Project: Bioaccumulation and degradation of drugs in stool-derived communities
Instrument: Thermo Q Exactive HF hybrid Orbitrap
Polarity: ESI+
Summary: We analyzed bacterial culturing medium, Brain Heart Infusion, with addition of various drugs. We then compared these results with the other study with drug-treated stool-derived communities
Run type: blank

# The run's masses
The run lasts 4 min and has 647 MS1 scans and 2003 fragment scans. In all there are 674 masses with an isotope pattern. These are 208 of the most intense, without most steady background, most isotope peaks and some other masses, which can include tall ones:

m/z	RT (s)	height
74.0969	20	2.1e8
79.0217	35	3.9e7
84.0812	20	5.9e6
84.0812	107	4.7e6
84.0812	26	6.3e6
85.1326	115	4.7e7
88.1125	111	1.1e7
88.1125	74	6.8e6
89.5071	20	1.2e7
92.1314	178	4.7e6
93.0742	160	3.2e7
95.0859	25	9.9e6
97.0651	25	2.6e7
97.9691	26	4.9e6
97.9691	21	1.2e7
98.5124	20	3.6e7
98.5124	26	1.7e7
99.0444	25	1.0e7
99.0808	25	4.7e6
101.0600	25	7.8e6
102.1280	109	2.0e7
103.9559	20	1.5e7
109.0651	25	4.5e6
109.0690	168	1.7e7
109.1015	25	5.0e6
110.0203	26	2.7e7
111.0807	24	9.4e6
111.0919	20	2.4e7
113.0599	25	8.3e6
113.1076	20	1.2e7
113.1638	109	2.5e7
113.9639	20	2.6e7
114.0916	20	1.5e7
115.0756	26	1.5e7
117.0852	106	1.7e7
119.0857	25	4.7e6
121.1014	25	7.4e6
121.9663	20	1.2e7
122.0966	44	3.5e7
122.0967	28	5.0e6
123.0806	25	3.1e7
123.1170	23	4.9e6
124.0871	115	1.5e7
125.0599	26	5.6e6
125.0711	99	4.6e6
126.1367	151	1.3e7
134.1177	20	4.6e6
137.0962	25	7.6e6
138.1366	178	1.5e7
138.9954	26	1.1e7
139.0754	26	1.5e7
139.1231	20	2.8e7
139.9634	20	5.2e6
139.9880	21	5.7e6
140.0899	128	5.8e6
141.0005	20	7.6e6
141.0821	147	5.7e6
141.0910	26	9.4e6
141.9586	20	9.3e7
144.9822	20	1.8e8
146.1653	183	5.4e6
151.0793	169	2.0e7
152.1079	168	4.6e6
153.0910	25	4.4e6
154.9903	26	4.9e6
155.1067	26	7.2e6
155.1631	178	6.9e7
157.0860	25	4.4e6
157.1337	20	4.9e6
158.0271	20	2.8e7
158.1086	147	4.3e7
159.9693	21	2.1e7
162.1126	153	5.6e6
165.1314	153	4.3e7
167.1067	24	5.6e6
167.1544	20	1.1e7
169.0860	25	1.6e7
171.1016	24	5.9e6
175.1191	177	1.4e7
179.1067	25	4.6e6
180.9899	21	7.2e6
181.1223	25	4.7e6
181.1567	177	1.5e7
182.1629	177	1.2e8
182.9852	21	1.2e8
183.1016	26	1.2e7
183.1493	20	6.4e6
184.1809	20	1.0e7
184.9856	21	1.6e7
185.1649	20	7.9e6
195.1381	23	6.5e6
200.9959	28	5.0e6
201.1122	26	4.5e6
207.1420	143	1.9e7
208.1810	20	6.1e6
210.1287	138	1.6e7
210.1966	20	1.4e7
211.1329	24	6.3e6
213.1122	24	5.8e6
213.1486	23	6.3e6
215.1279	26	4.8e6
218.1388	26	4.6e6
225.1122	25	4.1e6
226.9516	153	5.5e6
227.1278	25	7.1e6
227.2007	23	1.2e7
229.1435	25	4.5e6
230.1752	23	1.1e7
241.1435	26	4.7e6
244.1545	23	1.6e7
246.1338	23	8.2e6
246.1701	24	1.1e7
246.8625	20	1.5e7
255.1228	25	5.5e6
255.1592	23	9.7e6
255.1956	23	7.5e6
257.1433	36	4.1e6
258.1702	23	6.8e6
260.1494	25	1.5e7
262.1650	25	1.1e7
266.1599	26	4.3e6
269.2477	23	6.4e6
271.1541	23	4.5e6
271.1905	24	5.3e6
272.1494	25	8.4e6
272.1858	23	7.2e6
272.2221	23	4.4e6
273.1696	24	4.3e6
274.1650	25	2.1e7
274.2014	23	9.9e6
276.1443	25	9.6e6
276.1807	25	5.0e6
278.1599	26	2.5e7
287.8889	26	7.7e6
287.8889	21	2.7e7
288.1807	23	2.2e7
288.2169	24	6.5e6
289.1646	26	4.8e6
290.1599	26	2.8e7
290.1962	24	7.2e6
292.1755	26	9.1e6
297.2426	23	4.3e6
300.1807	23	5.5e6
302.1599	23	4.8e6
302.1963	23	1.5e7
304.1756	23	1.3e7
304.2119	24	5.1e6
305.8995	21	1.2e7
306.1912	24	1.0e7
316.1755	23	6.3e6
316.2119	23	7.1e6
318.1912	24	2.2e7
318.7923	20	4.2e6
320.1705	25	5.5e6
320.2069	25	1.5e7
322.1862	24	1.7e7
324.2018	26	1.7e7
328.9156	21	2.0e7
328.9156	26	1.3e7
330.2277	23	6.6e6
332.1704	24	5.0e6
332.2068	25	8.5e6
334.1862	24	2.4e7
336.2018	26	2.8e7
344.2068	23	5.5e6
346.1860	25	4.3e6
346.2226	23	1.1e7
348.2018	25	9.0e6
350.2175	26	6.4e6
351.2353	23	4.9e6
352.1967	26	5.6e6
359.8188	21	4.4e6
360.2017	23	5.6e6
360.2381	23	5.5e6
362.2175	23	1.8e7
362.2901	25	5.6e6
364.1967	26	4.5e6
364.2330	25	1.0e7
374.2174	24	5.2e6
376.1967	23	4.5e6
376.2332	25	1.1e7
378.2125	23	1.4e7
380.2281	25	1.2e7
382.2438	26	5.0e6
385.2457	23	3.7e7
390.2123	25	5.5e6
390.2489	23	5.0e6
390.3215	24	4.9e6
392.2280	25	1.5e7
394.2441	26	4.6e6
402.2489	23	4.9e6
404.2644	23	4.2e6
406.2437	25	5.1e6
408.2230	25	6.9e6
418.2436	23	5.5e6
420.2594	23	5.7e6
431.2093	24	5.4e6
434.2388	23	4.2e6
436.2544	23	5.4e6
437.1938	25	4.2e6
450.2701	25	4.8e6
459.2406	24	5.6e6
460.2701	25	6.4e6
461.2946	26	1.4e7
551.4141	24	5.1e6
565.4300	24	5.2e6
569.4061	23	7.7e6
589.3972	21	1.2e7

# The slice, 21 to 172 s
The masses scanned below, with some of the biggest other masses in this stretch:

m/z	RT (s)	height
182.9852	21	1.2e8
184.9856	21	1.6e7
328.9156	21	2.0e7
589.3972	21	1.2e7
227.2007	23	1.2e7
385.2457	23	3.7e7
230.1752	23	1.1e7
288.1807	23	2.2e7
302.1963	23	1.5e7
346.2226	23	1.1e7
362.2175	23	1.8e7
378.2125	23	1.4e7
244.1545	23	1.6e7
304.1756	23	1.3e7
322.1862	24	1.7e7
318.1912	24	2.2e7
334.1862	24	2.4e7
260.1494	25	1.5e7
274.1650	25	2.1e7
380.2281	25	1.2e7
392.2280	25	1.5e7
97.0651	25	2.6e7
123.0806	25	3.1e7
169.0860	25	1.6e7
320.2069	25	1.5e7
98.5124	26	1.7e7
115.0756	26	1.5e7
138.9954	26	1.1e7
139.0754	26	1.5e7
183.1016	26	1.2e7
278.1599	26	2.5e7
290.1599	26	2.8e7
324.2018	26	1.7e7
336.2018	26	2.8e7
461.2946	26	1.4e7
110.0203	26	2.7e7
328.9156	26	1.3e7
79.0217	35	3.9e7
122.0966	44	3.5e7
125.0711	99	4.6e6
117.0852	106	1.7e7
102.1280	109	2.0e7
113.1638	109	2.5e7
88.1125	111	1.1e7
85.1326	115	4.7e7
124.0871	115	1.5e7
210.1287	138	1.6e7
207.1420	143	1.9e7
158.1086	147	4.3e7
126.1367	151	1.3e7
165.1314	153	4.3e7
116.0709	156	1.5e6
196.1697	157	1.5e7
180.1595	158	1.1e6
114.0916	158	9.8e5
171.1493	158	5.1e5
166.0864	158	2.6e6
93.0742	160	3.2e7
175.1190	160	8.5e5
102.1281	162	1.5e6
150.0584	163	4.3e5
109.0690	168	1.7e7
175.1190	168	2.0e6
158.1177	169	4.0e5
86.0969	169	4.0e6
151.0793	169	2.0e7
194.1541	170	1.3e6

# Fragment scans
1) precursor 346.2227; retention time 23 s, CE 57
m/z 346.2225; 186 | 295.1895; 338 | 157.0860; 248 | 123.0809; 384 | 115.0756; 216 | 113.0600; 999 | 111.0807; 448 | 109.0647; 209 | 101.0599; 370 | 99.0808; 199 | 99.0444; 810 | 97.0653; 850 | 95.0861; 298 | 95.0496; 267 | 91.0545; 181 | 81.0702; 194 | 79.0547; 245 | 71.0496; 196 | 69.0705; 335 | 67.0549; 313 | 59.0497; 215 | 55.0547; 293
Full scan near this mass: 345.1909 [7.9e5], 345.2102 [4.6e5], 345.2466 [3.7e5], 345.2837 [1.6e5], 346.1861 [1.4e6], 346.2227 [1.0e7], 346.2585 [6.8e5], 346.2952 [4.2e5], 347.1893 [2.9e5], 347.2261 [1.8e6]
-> Ion formula C17H32NO6+; adduct and structure open.
Peak assignments: 55.0547 = C4H7+ | 59.0497 = C3H7O+ | 67.0549 = C5H7+ | 69.0705 = C5H9+ | 71.0496 = C4H7O+ | 79.0547 = C6H7+ | 81.0702 = C6H9+ | 91.0545 = C7H7+ | 95.0496 = C6H7O+ | 95.0861 = C7H11+ | 97.0653 = C6H9O+ | 99.0444 = C5H7O2+ | 99.0808 = C6H11O+ | 101.0599 = C5H9O2+ | 109.0647 = C7H9O+ | 111.0807 = C7H11O+ | 113.0600 = C6H9O2+ | 115.0756 = C6H11O2+ | 123.0809 = C8H11O+ | 157.0860 = C8H13O3+ | 346.2225 = precursor

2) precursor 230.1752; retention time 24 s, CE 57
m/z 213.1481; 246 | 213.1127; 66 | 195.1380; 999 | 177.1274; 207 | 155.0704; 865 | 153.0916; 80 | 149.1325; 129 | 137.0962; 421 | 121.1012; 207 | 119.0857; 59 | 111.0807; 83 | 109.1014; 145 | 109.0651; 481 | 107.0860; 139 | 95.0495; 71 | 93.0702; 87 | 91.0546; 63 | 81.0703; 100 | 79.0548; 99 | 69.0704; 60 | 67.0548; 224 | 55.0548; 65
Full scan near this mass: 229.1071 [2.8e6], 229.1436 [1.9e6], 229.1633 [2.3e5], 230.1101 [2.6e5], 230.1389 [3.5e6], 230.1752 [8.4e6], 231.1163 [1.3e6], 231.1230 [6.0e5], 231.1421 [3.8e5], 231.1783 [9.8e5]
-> Likely formula C12H20O3 ([M+NH4]+, ion C12H24NO3+).
Peak assignments: 55.0548 = C4H7+ | 67.0548 = C5H7+ | 69.0704 = C5H9+ | 79.0548 = C6H7+ | 81.0703 = C6H9+ | 91.0546 = C7H7+ | 93.0702 = C7H9+ | 95.0495 = C6H7O+ | 107.0860 = C8H11+ | 109.0651 = C7H9O+ | 109.1014 = C8H13+ | 111.0807 = C7H11O+ | 119.0857 = C9H11+ | 121.1012 = C9H13+ | 137.0962 = C9H13O+ | 149.1325 = C11H17+ | 153.0916 = C9H13O2+ | 177.1274 = C12H17O+ (2 H2O + NH3 lost) | 195.1380 = C12H19O2+ (H2O + NH3 lost)

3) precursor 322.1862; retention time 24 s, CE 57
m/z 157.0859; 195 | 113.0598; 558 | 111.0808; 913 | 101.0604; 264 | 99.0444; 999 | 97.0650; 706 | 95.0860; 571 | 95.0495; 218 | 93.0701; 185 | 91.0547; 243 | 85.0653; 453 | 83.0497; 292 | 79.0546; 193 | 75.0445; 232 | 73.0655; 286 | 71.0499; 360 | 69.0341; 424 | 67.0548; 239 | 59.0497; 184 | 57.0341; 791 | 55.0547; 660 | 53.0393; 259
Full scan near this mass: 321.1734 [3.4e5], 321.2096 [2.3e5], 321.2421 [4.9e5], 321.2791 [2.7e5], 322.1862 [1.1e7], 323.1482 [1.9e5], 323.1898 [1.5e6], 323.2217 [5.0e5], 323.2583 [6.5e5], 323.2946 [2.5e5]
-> Tentative composition C14H28NO7+.
Peak assignments: 53.0393 = C4H5+ | 55.0547 = C4H7+ | 57.0341 = C3H5O+ | 59.0497 = C3H7O+ | 67.0548 = C5H7+ | 69.0341 = C4H5O+ | 71.0499 = C4H7O+ | 73.0655 = C4H9O+ | 75.0445 = C3H7O2+ | 79.0546 = C6H7+ | 83.0497 = C5H7O+ | 85.0653 = C5H9O+ | 91.0547 = C7H7+ | 93.0701 = C7H9+ | 95.0495 = C6H7O+ | 95.0860 = C7H11+ | 97.0650 = C6H9O+ | 99.0444 = C5H7O2+ | 101.0604 = C5H9O2+ | 111.0808 = C7H11O+ | 113.0598 = C6H9O2+ | 157.0859 = C8H13O3+

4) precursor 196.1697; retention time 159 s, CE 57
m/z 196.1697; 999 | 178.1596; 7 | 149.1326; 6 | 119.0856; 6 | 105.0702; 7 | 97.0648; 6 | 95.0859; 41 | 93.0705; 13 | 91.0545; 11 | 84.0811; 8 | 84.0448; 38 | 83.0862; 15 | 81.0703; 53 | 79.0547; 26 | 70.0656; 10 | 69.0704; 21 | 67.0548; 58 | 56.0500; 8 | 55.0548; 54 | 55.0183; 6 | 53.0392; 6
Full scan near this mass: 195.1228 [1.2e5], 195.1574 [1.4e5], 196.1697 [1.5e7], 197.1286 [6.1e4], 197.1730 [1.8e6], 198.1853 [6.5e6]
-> Likely formula C12H21NO ([M+H]+, ion C12H22NO+).
Candidates for C12H21NO [M+H]+, with the chance of each: 5-[(E)-oct-1-enyl]pyrrolidin-2-one, CCCCCCC=CC1CCC(=O)N1, p=0.16 | not listed, p=0.84
Peak assignments: 53.0392 = C4H5+ | 55.0183 = C3H3O+ | 55.0548 = C4H7+ | 56.0500 = C3H6N+ | 67.0548 = C5H7+ | 69.0704 = C5H9+ | 70.0656 = C4H8N+ | 79.0547 = C6H7+ | 81.0703 = C6H9+ | 83.0862 = C6H11+ | 84.0448 = C4H6NO+ | 84.0811 = C5H10N+ | 91.0545 = C7H7+ | 93.0705 = C7H9+ | 95.0859 = C7H11+ | 97.0648 = C6H9O+ (C6H13N lost) | 105.0702 = C8H9+ | 119.0856 = C9H11+ | 149.1326 = C11H17+ (CH5NO lost) | 178.1596 = C12H20N+ (H2O lost) | 196.1697 = precursor

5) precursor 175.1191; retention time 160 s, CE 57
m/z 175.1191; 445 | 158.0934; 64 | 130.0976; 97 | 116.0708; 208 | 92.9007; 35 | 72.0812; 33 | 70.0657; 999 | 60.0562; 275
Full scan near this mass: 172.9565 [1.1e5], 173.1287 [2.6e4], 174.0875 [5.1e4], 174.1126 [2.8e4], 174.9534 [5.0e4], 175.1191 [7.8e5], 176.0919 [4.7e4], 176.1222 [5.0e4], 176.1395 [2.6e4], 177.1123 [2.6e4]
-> Neutral formula C6H14N4O2 ([M+H]+); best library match Arginine, SMILES N=C(N)NCCCC(N)C(=O)O. No standard was run, so an isomer is possible. Belongs to Organic acids and derivatives / Carboxylic acids and derivatives.
Peak assignments: 70.0657 = C4H8N+ | 72.0812 = C4H10N+ | 116.0708 = C5H10NO2+ from *CCCC(N)C(=O)O | 130.0976 = C5H12N3O+ (CH3NO lost) | 158.0934 = C6H12N3O2+ (NH3 lost) | 175.1191 = precursor

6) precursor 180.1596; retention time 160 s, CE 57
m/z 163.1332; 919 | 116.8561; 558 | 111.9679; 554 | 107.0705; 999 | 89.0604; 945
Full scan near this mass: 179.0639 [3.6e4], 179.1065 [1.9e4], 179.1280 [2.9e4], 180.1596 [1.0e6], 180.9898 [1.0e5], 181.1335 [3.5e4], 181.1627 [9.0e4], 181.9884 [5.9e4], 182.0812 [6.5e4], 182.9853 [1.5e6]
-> Ion formula C8H22NO3+; adduct and structure open.
Peak assignments: 89.0604 = C4H9O2+ | 107.0705 = C4H11O3+ (C4H11N lost) | 163.1332 = C8H19O3+ (NH3 lost)

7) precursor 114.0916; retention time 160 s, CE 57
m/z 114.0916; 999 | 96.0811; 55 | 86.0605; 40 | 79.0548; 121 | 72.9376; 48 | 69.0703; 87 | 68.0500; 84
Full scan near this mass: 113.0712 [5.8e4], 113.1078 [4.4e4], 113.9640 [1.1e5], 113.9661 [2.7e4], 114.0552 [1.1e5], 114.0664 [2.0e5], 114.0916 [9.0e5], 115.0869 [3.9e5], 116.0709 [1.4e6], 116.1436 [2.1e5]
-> Ion formula C6H12NO+; adduct and structure open.
Peak assignments: 68.0500 = C4H6N+ (C2H6O lost) | 69.0703 = C5H9+ (CH3NO lost) | 79.0548 = C6H7+ (H2O + NH3 lost) | 86.0605 = C4H8NO+ (C2H4 lost) | 96.0811 = C6H10N+ (H2O lost) | 114.0916 = precursor

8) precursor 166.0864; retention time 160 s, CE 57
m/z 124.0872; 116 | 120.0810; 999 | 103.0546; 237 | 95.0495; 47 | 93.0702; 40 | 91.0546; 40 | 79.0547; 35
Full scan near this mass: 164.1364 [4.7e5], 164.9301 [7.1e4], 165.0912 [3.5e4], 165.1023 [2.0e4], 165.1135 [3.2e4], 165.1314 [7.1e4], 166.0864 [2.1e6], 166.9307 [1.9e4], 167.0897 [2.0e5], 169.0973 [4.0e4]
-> Level 2: Phenylalanine | C9H11NO2 | [M+H]+ | NC(Cc1ccccc1)C(=O)O.
Peak assignments: 79.0547 = C6H7+ (C3H5NO2 lost) | 91.0546 = C7H7+ (C2H5NO2 lost) | 93.0702 = C7H9+ (C2H3NO2 lost) | 95.0495 = C6H7O+ (C3H5NO lost) | 103.0546 = C8H7+ (CH5NO2 lost) | 120.0810 = C8H10N+ (CH2O2 lost)

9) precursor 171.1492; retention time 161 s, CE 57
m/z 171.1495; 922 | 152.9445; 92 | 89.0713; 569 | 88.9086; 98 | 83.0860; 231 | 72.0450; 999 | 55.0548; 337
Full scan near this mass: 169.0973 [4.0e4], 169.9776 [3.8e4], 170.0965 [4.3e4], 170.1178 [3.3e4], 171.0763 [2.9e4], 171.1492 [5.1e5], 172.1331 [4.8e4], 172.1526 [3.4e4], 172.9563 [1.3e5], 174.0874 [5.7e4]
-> Likely formula C9H18N2O ([M+H]+, ion C9H19N2O+).
Candidates for C9H18N2O [M+H]+, with the chance of each: 3-Cyclohexyl-1,1-dimethylurea, CN(C)C(=O)NC1CCCCC1, p=0.36 | not listed, p=0.64
Peak assignments: 55.0548 = C4H7+ | 72.0450 = C3H6NO+ (C6H13N lost) | 83.0860 = C6H11+ (C3H8N2O lost) | 89.0713 = C3H9N2O+ (C6H10 lost) | 171.1495 = precursor

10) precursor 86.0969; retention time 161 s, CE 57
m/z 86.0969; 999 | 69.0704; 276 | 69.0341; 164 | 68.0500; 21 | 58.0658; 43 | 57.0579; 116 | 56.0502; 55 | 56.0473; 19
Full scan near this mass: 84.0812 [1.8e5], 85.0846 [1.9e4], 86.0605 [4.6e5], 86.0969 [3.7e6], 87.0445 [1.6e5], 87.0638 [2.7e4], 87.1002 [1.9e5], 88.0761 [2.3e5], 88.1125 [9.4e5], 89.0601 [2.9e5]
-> Ion formula C5H12N+; adduct and structure open. Possibly formed in the source.
Peak assignments: 56.0502 = C3H6N+ (C2H6 lost) | 58.0658 = C3H8N+ (C2H4 lost) | 69.0704 = C5H9+ (NH3 lost) | 86.0969 = precursor

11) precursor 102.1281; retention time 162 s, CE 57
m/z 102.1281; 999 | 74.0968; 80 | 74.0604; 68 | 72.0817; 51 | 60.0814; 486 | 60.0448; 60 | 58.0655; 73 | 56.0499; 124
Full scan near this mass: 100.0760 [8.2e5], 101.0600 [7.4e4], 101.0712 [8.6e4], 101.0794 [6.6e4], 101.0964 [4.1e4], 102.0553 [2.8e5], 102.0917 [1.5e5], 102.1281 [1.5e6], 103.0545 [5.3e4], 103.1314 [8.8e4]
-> Ion formula C6H16N+; adduct and structure open. Likely class: Organonitrogen compounds.
Peak assignments: 58.0655 = C3H8N+ (C3H8 lost) | 60.0814 = C3H10N+ (C3H6 lost) | 72.0817 = C4H10N+ (C2H6 lost) | 74.0968 = C4H12N+ (C2H4 lost) | 102.1281 = precursor

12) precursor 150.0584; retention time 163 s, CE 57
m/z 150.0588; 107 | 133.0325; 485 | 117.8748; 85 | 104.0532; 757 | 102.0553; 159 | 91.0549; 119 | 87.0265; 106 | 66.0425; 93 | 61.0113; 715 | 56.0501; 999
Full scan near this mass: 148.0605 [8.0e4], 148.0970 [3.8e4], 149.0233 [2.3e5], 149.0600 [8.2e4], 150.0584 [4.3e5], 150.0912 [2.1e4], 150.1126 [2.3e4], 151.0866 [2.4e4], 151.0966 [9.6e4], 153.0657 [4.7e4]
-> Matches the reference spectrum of Methionine. Formula C5H11NO2S, ion [M+H]+, structure CSCCC(N)C(=O)O. A positional isomer or stereoisomer could give the same spectrum.
Peak assignments: 56.0501 = C3H6N+ (C2H6O2S lost) | 61.0113 = C2H5S+ (C3H7NO2 lost) | 87.0265 = C4H7S+ (CH5NO2 lost) | 102.0553 = C4H8NO2+ (CH4S lost) | 104.0532 = C4H10NS+ (CH2O2 lost) | 133.0325 = C5H9O2S+ (NH3 lost) | 150.0588 = precursor

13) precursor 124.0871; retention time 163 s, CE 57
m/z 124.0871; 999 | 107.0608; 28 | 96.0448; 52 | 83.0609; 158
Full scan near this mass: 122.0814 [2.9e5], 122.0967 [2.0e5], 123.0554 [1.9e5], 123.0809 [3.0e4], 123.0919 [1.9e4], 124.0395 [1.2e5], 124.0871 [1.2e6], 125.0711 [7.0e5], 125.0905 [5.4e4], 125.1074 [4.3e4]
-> Ion formula C6H10N3+; adduct and structure open.
Peak assignments: 83.0609 = C4H7N2+ (C2H3N lost) | 107.0608 = C6H7N2+ (NH3 lost) | 124.0871 = precursor

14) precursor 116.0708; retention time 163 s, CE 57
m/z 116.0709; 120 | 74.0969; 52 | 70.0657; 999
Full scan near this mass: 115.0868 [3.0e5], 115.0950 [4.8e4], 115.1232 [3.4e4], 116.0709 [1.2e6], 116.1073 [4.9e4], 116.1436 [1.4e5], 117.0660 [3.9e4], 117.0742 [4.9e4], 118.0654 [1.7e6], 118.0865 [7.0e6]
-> Ion formula C5H10NO2+; adduct and structure open. Likely class: Carboxylic acids and derivatives. Possibly formed in the source.
Peak assignments: 70.0657 = C4H8N+ (CH2O2 lost) | 116.0709 = precursor

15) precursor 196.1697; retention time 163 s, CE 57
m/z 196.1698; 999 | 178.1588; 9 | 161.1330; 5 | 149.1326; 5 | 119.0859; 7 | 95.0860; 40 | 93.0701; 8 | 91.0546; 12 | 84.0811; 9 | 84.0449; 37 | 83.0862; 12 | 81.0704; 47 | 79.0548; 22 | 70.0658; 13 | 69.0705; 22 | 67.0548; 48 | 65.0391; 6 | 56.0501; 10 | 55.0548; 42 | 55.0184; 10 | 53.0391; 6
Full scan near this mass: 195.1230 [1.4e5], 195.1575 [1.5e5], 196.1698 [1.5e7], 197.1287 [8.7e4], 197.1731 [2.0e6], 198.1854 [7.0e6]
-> Likely formula C12H21NO ([M+H]+, ion C12H22NO+).
Candidates for C12H21NO [M+H]+, with the chance of each: 5-[(E)-oct-1-enyl]pyrrolidin-2-one, CCCCCCC=CC1CCC(=O)N1, p=0.16 | not listed, p=0.84
Peak assignments: 53.0391 = C4H5+ | 55.0184 = C3H3O+ | 55.0548 = C4H7+ | 56.0501 = C3H6N+ | 65.0391 = C5H5+ | 67.0548 = C5H7+ | 69.0705 = C5H9+ | 70.0658 = C4H8N+ | 79.0548 = C6H7+ | 81.0704 = C6H9+ | 83.0862 = C6H11+ | 84.0449 = C4H6NO+ | 84.0811 = C5H10N+ | 91.0546 = C7H7+ | 93.0701 = C7H9+ | 95.0860 = C7H11+ | 119.0859 = C9H11+ | 149.1326 = C11H17+ (CH5NO lost) | 161.1330 = C12H17+ (H2O + NH3 lost) | 178.1588 = C12H20N+ (H2O lost) | 196.1698 = precursor

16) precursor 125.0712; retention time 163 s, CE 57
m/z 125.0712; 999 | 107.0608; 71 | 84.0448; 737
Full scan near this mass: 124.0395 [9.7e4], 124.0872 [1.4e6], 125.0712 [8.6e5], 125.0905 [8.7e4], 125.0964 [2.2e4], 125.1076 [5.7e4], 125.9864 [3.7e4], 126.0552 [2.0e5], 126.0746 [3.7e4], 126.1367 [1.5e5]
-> Ion formula C6H9N2O+; adduct and structure open. Likely class: Diazines.
Peak assignments: 84.0448 = C4H6NO+ (C2H3N lost) | 107.0608 = C6H7N2+ (H2O lost) | 125.0712 = precursor

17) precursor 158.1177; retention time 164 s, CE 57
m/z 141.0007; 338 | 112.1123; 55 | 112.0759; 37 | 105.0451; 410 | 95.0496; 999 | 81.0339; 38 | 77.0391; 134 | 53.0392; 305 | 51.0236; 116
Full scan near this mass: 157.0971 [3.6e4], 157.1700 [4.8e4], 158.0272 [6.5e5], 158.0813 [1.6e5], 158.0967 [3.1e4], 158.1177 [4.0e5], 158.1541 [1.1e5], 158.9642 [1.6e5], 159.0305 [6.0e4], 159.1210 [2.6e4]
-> Ion formula C8H16NO2+; adduct and structure open.
Peak assignments: 51.0236 = C4H3+ | 53.0392 = C4H5+ | 77.0391 = C6H5+ | 95.0496 = C6H7O+ | 112.1123 = C7H14N+ (CH2O2 lost)

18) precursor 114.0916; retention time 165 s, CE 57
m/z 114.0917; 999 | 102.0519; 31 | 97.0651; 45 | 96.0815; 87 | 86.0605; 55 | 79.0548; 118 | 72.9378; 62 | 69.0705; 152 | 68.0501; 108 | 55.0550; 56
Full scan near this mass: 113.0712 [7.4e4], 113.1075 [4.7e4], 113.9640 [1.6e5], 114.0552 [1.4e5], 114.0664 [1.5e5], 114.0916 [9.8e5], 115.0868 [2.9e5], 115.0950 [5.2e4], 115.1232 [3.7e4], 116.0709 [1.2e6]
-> Ion formula C6H12NO+; adduct and structure open.
Peak assignments: 55.0550 = C4H7+ (C2H5NO lost) | 68.0501 = C4H6N+ (C2H6O lost) | 69.0705 = C5H9+ (CH3NO lost) | 79.0548 = C6H7+ (H2O + NH3 lost) | 86.0605 = C4H8NO+ (C2H4 lost) | 96.0815 = C6H10N+ (H2O lost) | 97.0651 = C6H9O+ (NH3 lost) | 114.0917 = precursor

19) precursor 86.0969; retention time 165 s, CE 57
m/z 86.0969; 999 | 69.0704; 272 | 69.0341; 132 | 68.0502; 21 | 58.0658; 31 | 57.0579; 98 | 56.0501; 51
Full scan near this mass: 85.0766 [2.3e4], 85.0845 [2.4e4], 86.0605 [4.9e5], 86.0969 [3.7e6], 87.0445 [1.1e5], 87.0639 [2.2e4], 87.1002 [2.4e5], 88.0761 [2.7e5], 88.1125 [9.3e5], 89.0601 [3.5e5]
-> Ion formula C5H12N+; adduct and structure open. Possibly formed in the source.
Peak assignments: 56.0501 = C3H6N+ (C2H6 lost) | 58.0658 = C3H8N+ (C2H4 lost) | 69.0704 = C5H9+ (NH3 lost) | 86.0969 = precursor

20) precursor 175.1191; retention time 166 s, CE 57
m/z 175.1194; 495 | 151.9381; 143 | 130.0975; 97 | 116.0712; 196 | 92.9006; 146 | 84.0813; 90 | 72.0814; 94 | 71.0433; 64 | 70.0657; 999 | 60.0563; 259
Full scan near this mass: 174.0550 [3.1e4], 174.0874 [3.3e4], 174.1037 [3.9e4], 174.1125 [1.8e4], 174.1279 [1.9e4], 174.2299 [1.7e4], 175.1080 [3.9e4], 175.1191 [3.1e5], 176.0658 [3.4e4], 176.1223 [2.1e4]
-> [M+H]+ of Arginine (C6H14N4O2); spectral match. N=C(N)NCCCC(N)C(=O)O. Compound class: Organic acids and derivatives > Carboxylic acids and derivatives.
Peak assignments: 70.0657 = C4H8N+ | 72.0814 = C4H10N+ | 116.0712 = C5H10NO2+ from *CCCC(N)C(=O)O | 130.0975 = C5H12N3O+ (CH3NO lost) | 175.1194 = precursor

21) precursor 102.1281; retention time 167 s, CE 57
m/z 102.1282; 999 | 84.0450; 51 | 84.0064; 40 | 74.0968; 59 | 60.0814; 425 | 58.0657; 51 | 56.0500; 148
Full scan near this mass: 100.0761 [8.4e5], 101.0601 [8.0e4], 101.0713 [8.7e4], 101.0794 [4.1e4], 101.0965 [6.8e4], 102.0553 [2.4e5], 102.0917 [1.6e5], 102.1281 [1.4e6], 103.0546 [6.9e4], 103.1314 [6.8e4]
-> Ion formula C6H16N+; adduct and structure open.
Peak assignments: 58.0657 = C3H8N+ (C3H8 lost) | 60.0814 = C3H10N+ (C3H6 lost) | 74.0968 = C4H12N+ (C2H4 lost) | 102.1282 = precursor

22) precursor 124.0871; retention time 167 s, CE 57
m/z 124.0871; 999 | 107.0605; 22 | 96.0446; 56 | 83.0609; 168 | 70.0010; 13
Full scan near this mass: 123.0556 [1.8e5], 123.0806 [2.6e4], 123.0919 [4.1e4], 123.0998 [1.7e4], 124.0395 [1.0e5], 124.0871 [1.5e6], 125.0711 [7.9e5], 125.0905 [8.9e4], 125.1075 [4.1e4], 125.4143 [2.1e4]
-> Ion formula C6H10N3+; adduct and structure open.
Peak assignments: 83.0609 = C4H7N2+ (C2H3N lost) | 107.0605 = C6H7N2+ (NH3 lost) | 124.0871 = precursor

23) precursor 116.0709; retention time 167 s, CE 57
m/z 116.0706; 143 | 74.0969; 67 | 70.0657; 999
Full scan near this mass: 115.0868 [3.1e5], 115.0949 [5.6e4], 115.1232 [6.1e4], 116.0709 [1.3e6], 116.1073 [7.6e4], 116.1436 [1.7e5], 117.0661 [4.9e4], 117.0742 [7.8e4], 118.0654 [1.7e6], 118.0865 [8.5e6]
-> Ion formula C5H10NO2+; adduct and structure open. Likely class: Carboxylic acids and derivatives. Possibly formed in the source.
Peak assignments: 70.0657 = C4H8N+ (CH2O2 lost) | 116.0706 = precursor

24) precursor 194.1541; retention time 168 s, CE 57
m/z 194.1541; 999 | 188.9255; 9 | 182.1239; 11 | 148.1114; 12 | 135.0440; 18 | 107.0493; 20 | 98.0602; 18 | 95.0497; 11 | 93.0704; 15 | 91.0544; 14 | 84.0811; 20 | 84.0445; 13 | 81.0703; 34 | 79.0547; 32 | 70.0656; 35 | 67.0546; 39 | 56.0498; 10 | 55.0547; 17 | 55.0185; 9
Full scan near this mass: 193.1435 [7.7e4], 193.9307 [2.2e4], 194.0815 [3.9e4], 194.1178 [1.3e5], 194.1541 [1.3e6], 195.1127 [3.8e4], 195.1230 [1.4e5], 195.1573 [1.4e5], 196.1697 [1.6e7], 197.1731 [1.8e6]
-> Likely formula C12H19NO ([M+H]+, ion C12H20NO+).
Candidates for C12H19NO [M+H]+, with the chance of each: 1-azatricyclo[7.3.1.05,13]tridecan-2-one, O=C1CCC2CCCC3CCCN1C32, p=0.15 | 4-methyl-9-azatricyclo[7.3.0.03,5]dodecan-8-one, CC1C2CCC(=O)N3CCCC3CC12, p=0.06 | C=CCC1CCCC(=O)N2CCCC12, p=0.05 | not listed, p=0.74
Peak assignments: 55.0185 = C3H3O+ | 55.0547 = C4H7+ | 56.0498 = C3H6N+ | 67.0546 = C5H7+ | 70.0656 = C4H8N+ | 79.0547 = C6H7+ | 81.0703 = C6H9+ | 84.0445 = C4H6NO+ | 84.0811 = C5H10N+ | 91.0544 = C7H7+ | 93.0704 = C7H9+ | 95.0497 = C6H7O+ (C6H13N lost) | 98.0602 = C5H8NO+ (C7H12 lost) | 107.0493 = C7H7O+ (C5H13N lost) | 194.1541 = precursor

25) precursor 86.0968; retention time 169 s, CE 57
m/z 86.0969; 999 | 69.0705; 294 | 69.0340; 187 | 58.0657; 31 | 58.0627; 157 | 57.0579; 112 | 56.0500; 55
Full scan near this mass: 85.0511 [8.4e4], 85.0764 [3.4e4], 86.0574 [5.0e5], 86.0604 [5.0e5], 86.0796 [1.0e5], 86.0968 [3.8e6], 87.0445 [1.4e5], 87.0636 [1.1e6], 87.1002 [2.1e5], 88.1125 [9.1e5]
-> Ion formula C5H12N+; adduct and structure open. Possibly formed in the source.
Peak assignments: 56.0500 = C3H6N+ (C2H6 lost) | 58.0657 = C3H8N+ (C2H4 lost) | 69.0705 = C5H9+ (NH3 lost) | 86.0969 = precursor

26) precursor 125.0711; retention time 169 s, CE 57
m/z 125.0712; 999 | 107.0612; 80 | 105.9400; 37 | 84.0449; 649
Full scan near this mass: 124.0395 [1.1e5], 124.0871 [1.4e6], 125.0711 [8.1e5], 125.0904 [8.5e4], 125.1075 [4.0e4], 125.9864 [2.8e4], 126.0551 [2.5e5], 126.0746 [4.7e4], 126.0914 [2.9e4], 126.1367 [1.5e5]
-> Ion formula C6H9N2O+; adduct and structure open.
Peak assignments: 84.0449 = C4H6NO+ (C2H3N lost) | 107.0612 = C6H7N2+ (H2O lost) | 125.0712 = precursor

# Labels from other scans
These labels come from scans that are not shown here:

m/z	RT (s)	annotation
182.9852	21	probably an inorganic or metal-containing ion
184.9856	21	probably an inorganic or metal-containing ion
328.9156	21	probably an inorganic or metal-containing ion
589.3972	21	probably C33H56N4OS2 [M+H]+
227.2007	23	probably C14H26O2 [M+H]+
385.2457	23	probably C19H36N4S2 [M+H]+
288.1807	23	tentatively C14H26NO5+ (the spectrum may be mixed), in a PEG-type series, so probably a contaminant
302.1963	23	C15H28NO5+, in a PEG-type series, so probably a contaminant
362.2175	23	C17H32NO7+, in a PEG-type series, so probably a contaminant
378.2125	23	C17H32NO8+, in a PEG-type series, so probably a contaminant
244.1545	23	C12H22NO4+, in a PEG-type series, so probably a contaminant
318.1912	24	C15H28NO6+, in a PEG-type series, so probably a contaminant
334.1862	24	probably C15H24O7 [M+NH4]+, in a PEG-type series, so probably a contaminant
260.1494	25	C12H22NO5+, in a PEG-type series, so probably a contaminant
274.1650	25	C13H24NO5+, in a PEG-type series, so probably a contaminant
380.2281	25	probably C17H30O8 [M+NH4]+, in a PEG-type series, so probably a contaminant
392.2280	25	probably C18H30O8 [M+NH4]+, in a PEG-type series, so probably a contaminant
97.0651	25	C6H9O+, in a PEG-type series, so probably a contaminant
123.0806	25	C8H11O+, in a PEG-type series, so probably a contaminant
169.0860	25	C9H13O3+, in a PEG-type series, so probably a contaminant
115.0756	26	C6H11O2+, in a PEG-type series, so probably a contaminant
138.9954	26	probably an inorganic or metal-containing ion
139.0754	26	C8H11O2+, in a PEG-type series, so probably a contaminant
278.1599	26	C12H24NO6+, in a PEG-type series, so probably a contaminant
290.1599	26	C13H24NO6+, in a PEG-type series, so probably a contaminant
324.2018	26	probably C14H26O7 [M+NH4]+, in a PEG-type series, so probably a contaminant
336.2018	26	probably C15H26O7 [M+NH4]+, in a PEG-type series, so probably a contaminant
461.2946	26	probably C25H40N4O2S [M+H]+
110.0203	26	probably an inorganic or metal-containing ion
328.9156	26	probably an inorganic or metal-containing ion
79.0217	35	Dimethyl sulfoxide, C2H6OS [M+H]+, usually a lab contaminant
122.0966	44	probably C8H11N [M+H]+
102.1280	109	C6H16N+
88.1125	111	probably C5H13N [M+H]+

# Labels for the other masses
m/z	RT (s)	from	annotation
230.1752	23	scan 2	probably C12H20O3 [M+NH4]+, in a PEG-type series, so probably a contaminant
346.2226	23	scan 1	C17H32NO6+, in a PEG-type series, so probably a contaminant
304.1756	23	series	probably an ethoxylated polymer, one of a series with steps of C2H4O
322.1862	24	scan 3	tentatively C14H28NO7+, in a PEG-type series, so probably a contaminant
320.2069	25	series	probably an ethoxylated polymer, one of a series with steps of C2H4O
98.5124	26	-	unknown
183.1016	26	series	probably an ethoxylated polymer, one of a series with steps of C2H4O
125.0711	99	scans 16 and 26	C6H9N2O+
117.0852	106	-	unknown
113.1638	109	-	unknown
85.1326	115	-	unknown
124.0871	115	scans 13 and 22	C6H10N3+
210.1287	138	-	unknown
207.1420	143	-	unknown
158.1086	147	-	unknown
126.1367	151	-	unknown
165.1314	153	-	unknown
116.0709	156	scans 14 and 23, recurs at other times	C5H10NO2+ (perhaps background, or a peak's tail)
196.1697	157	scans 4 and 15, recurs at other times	probably C12H21NO [M+H]+ (perhaps background, or a peak's tail)
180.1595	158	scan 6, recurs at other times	C8H22NO3+ (perhaps background, or a peak's tail)
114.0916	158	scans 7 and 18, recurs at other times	C6H12NO+ (perhaps background, or a peak's tail)
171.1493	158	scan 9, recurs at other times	probably C9H18N2O [M+H]+ (perhaps background, or a peak's tail)
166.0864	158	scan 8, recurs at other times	putatively Phenylalanine, C9H11NO2 [M+H]+ (perhaps background, or a peak's tail)
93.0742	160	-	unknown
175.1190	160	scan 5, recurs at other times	putatively Arginine, C6H14N4O2 [M+H]+ (perhaps background, or a peak's tail)
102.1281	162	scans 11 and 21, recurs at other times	C6H16N+ (perhaps background, or a peak's tail)
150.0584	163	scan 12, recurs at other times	putatively Methionine, C5H11NO2S [M+H]+ (perhaps background, or a peak's tail)
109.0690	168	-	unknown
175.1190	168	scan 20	putatively Arginine, C6H14N4O2 [M+H]+
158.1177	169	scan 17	C8H16NO2+
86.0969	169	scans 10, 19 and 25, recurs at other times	C5H12N+ (perhaps background, or a peak's tail)
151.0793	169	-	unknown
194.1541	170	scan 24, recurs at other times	probably C12H19NO [M+H]+ (perhaps background, or a peak's tail)